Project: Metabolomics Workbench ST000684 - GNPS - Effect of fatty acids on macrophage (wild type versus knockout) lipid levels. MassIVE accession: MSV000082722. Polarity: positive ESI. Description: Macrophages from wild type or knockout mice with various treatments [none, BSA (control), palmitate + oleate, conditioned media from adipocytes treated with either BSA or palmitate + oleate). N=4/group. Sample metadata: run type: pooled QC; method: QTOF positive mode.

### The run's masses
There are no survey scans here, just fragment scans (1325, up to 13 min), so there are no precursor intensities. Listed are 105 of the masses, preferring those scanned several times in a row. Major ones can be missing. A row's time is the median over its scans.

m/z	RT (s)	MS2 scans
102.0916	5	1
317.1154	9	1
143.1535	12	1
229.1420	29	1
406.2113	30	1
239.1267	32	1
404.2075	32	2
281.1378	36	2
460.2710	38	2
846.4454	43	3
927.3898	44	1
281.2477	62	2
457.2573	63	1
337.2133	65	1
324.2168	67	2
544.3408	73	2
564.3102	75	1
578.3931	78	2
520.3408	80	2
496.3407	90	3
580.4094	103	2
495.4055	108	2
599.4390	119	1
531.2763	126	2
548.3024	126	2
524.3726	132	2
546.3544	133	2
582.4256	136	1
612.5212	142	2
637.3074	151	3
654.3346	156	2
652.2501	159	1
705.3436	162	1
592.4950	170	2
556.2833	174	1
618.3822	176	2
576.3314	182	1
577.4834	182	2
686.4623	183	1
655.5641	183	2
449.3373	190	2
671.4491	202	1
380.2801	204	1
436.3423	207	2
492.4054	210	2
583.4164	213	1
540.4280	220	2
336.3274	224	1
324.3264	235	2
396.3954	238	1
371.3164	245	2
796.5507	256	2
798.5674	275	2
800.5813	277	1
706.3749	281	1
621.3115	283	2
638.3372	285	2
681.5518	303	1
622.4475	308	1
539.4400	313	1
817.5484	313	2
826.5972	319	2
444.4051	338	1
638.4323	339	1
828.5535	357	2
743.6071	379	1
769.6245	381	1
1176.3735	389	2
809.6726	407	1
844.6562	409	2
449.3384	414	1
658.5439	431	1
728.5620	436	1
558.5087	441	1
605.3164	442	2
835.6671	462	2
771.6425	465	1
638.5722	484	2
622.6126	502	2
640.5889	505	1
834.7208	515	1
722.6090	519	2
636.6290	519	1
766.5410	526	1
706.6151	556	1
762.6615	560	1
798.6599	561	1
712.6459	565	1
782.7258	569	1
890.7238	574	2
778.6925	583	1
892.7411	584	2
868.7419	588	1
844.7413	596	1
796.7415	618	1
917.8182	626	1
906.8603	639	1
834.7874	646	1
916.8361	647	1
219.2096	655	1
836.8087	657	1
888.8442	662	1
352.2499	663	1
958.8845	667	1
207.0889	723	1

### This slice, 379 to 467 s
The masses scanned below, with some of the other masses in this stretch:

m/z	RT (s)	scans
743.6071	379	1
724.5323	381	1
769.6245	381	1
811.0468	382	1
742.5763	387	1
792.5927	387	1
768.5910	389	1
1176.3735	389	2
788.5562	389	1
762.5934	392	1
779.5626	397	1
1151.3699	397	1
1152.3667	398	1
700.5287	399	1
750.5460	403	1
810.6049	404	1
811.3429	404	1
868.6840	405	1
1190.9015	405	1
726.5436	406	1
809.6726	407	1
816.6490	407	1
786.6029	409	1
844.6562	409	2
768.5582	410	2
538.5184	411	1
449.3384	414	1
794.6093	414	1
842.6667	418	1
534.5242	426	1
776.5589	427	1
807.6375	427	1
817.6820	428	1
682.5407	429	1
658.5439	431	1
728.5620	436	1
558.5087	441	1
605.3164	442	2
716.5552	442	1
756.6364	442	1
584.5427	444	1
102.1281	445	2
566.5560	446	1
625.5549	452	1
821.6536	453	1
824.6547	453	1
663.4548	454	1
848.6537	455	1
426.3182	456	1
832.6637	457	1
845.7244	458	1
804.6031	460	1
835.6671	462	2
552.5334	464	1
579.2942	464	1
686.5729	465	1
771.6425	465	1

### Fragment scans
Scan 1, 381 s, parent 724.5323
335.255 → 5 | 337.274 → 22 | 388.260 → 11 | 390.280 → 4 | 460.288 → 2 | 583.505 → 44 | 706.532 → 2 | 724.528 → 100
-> Tentatively the lipid PE O-36:5 (C41H74NO7P, [M+H]+). Estimated probability 0.61.
Annotated peaks:
- 335.255 = C21H35O3+
- 337.274 = C21H37O3+
- 388.260 = C20H39NO4P+
- 390.280 = C27H36NO+
- 583.505 = C39H67O3+
- 724.528 = C41H75NO7P+ precursor

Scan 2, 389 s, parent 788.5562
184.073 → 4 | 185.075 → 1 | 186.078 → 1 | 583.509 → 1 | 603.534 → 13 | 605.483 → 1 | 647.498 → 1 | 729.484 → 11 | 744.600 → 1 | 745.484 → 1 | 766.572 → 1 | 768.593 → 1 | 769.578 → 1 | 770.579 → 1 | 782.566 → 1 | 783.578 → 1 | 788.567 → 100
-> Probably PC O-36:5, C44H80NO7P, as [M+Na]+. This ion alone may not settle the call. Estimated probability 0.79.
Annotated peaks:
- 729.484 = C41H71NaO7P+

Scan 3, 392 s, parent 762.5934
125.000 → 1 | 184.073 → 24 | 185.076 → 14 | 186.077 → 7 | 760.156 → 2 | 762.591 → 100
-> Tentative composition C42H83NO8P+. What was isolated is the M+2 isotope of that ion.

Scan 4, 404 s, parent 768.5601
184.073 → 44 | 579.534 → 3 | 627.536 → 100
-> Tentative composition C43H79NO8P+. A better scan would help confirm this. Estimated probability 0.79.
Annotated peaks:
- 184.073 = C5H15NO4P+
- 627.536 = C41H71O4+

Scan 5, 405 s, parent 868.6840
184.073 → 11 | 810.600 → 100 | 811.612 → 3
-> Tentatively the lipid PC 40:0 (C48H96NO8P, [M+Na]+). Estimated probability 0.58.
Annotated peaks:
- 810.600 = C44H86NNaO8P+

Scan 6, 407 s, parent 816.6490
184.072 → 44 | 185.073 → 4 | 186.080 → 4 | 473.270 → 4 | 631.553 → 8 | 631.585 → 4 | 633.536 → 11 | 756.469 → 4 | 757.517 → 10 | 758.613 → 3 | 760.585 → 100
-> Ion C46H91NO8P+, likely [M+H]+ of C46H90NO8P; structure open. Estimated probability 0.88.
Annotated peaks:
- 184.072 = C5H15NO4P+
- 760.585 = C42H83NO8P+

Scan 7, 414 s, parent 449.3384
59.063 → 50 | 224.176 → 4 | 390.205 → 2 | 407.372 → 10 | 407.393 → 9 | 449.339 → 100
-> Tentative composition C26H45N2O4+. This ion alone may not settle the call.

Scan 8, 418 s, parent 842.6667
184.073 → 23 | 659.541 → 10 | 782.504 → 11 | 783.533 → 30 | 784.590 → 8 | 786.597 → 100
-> Ion C48H93NO8P+, likely [M+H]+ of C48H92NO8P; structure open. Estimated probability 0.82. Class: Glycerophospholipids.
Annotated peaks:
- 184.073 = C5H15NO4P+
- 786.597 = C44H85NO8P+

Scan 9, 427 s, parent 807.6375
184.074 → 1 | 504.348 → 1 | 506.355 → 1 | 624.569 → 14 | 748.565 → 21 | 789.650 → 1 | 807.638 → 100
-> Tentatively the lipid SM 40:2;O2 (C45H89N2O6P, [M+Na]+). This ion alone may not settle the call. Estimated probability 0.58.
Annotated peaks:
- 748.565 = C42H80NNaO6P+
- 807.638 = C45H89N2NaO6P+ precursor

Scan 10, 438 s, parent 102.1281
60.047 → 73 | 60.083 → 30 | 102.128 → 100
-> Tentative composition C6H16N+.

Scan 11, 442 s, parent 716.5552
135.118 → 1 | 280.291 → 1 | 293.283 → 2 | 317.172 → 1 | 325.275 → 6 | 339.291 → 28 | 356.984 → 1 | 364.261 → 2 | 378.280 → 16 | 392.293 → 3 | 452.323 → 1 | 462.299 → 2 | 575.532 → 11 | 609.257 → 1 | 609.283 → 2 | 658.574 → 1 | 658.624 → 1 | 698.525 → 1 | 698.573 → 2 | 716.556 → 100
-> Ion C40H79NO7P+, likely [M+H]+ of C40H78NO7P; structure open. Estimated probability 0.96.
Annotated peaks:
- 293.283 = C20H37O+
- 339.291 = C24H37N+•
- 378.280 = C26H36NO+
- 462.299 = C23H45NO6P+
- 716.556 = C40H79NO7P+ precursor

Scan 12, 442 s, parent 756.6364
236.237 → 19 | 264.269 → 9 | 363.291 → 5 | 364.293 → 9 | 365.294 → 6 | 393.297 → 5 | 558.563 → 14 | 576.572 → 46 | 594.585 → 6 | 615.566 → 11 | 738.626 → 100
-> Ion C44H86NO8+, likely [M+H]+ of C44H85NO8; structure open. Estimated probability 0.99.
Annotated peaks:
- 236.237 = C16H30N+
- 264.269 = C18H34N+
- 393.297 = C24H41O4+
- 558.563 = C38H72NO+
- 576.572 = C38H74NO2+
- 615.566 = C41H75O3+
- 738.626 = C44H84NO7+

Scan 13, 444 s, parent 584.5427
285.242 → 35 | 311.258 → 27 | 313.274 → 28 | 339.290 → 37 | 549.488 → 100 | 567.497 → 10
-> Tentative formulas, best first: C39H70NO2+ 0.82. Top candidate: [M+H]+ of C39H69NO2.

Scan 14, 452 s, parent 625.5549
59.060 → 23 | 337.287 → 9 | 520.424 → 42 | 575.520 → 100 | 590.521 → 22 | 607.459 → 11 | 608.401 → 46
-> Tentative composition C37H73N2O5+. A better scan would help confirm this.

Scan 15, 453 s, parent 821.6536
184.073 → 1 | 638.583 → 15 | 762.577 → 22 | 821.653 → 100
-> Probably SM 41:2;O2, C46H91N2O6P, as [M+Na]+. Estimated probability 0.86.
Annotated peaks:
- 762.577 = C43H82NNaO6P+
- 821.653 = C46H91N2NaO6P+ precursor

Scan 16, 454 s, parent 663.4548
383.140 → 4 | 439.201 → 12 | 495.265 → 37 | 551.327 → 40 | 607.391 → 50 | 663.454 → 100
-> Neutral formula C42H63O4P ([M+H]+); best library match Tris(2,4-di-tert-butylphenyl)phosphate, SMILES CC(C)(C)c1ccc(OP(=O)(Oc2ccc(C(C)(C)C)cc2C(C)(C)C)Oc2ccc(C(C)(C)C)cc2C(C)(C)C)c(C(C)(C)C)c1.
Annotated peaks:
- 383.140 = C22H24O4P+
- 439.201 = C26H32O4P+
- 495.265 = C30H40O4P+
- 551.327 = C34H48O4P+
- 607.391 = C38H56O4P+
- 663.454 = C42H64O4P+ precursor

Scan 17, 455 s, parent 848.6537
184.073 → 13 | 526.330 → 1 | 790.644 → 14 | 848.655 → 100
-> Ion C50H91NO7P+, likely [M+H]+ of C50H90NO7P; structure open. Estimated probability 0.78. Class: Glycerophospholipids.
Annotated peaks:
- 184.073 = C5H15NO4P+
- 790.644 = C48H89NO5P+
- 848.655 = C50H91NO7P+ precursor

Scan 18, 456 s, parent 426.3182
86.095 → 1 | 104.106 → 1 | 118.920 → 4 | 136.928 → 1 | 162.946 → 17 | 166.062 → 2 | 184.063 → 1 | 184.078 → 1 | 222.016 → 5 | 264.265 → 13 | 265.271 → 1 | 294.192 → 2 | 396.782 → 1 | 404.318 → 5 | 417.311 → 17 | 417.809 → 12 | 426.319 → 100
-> Mass differences fit C6H10O5 to 264.265. Low-mass fragments fit 104.106 C5H14NO+, 86.095 C5H12N+.

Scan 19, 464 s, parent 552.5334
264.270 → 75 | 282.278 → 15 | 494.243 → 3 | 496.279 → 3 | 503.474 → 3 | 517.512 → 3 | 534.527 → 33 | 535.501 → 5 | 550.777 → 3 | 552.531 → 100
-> [M+H]+ of Cer 18:1;O2/17:0, C35H69NO3 (rule-based lipid annotation). Double-bond positions are not determined.
Annotated peaks:
- 264.270 = C18H34N+
- 282.278 = C18H36NO+
- 534.527 = C35H68NO2+
- 552.531 = C35H70NO3+ precursor

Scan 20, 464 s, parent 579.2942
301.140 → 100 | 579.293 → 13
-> Tentative composition C32H44NaO8+. Estimated probability 0.84.
Annotated peaks:
- 301.140 = C16H22NaO4+
- 579.293 = C32H44NaO8+ precursor

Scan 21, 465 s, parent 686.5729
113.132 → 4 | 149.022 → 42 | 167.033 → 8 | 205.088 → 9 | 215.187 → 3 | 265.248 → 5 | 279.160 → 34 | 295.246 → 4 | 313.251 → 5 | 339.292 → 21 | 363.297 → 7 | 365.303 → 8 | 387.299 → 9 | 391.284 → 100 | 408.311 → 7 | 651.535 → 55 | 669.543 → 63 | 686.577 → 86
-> Mass differences fit NH3 to 669.543, H2O + NH3 to 651.535. Tentative formulas, best first: C43H76NO5+ 0.88. Top candidate: [M+NH4]+ of C43H72O5. If C43H76NO5+: fragments: 669.543 C43H73O5+, 651.535 C43H71O4+, 408.311 C24H42NO4+, 391.284 C24H39O4+, 365.303 C23H41O3+, 313.251 C22H33O+, 279.160 C16H23O4+, 167.033 C8H7O4+, 149.022 C8H5O3+.

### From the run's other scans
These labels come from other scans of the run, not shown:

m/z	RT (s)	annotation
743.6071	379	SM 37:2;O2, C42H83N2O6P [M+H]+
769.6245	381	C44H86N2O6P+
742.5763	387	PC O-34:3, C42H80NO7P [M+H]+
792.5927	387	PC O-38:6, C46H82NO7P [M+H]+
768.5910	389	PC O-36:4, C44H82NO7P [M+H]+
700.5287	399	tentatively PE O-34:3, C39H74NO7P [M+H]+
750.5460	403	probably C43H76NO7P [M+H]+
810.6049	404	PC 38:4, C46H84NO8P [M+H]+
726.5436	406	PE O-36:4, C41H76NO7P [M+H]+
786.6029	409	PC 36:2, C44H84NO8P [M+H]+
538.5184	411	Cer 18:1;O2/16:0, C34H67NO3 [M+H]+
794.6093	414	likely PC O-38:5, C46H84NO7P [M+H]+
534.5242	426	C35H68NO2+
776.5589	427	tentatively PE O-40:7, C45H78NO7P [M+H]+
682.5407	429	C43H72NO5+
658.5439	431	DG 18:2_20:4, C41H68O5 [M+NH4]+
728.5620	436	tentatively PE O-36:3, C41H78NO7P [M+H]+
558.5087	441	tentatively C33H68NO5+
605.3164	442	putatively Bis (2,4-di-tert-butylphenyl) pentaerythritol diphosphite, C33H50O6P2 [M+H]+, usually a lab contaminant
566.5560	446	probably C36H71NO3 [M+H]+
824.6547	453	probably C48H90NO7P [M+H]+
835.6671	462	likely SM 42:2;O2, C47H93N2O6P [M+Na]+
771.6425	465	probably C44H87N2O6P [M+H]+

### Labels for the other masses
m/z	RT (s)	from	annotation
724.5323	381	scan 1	tentatively PE O-36:5, C41H74NO7P [M+H]+
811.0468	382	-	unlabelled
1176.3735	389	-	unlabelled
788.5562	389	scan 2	likely PC O-36:5, C44H80NO7P [M+Na]+
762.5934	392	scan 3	perhaps an isotope peak of C42H83NO8P+
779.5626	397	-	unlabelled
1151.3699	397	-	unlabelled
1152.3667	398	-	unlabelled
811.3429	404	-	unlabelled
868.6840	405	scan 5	tentatively PC 40:0, C48H96NO8P [M+Na]+
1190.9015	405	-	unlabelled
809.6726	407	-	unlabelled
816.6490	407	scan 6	probably C46H90NO8P [M+H]+
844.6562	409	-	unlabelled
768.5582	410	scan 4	tentatively C43H79NO8P+
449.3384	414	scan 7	tentatively C26H45N2O4+
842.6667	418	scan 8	probably C48H92NO8P [M+H]+
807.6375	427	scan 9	tentatively SM 40:2;O2, C45H89N2O6P [M+Na]+
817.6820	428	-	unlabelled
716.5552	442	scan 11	probably C40H78NO7P [M+H]+
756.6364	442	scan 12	probably C44H85NO8 [M+H]+
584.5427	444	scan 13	unlabelled
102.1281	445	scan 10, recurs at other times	tentatively C6H16N+ (perhaps background, or a peak's tail)
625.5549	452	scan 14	tentatively C37H73N2O5+
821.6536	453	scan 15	likely SM 41:2;O2, C46H91N2O6P [M+Na]+
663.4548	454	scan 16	putatively Tris(2,4-di-tert-butylphenyl)phosphate, C42H63O4P [M+H]+, usually a lab contaminant
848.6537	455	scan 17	probably C50H90NO7P [M+H]+
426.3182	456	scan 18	unlabelled
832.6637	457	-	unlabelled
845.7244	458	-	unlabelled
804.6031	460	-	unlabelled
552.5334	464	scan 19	Cer 18:1;O2/17:0, C35H69NO3 [M+H]+
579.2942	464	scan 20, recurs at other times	tentatively C32H44NaO8+ (perhaps background, or a peak's tail)
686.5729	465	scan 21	unlabelled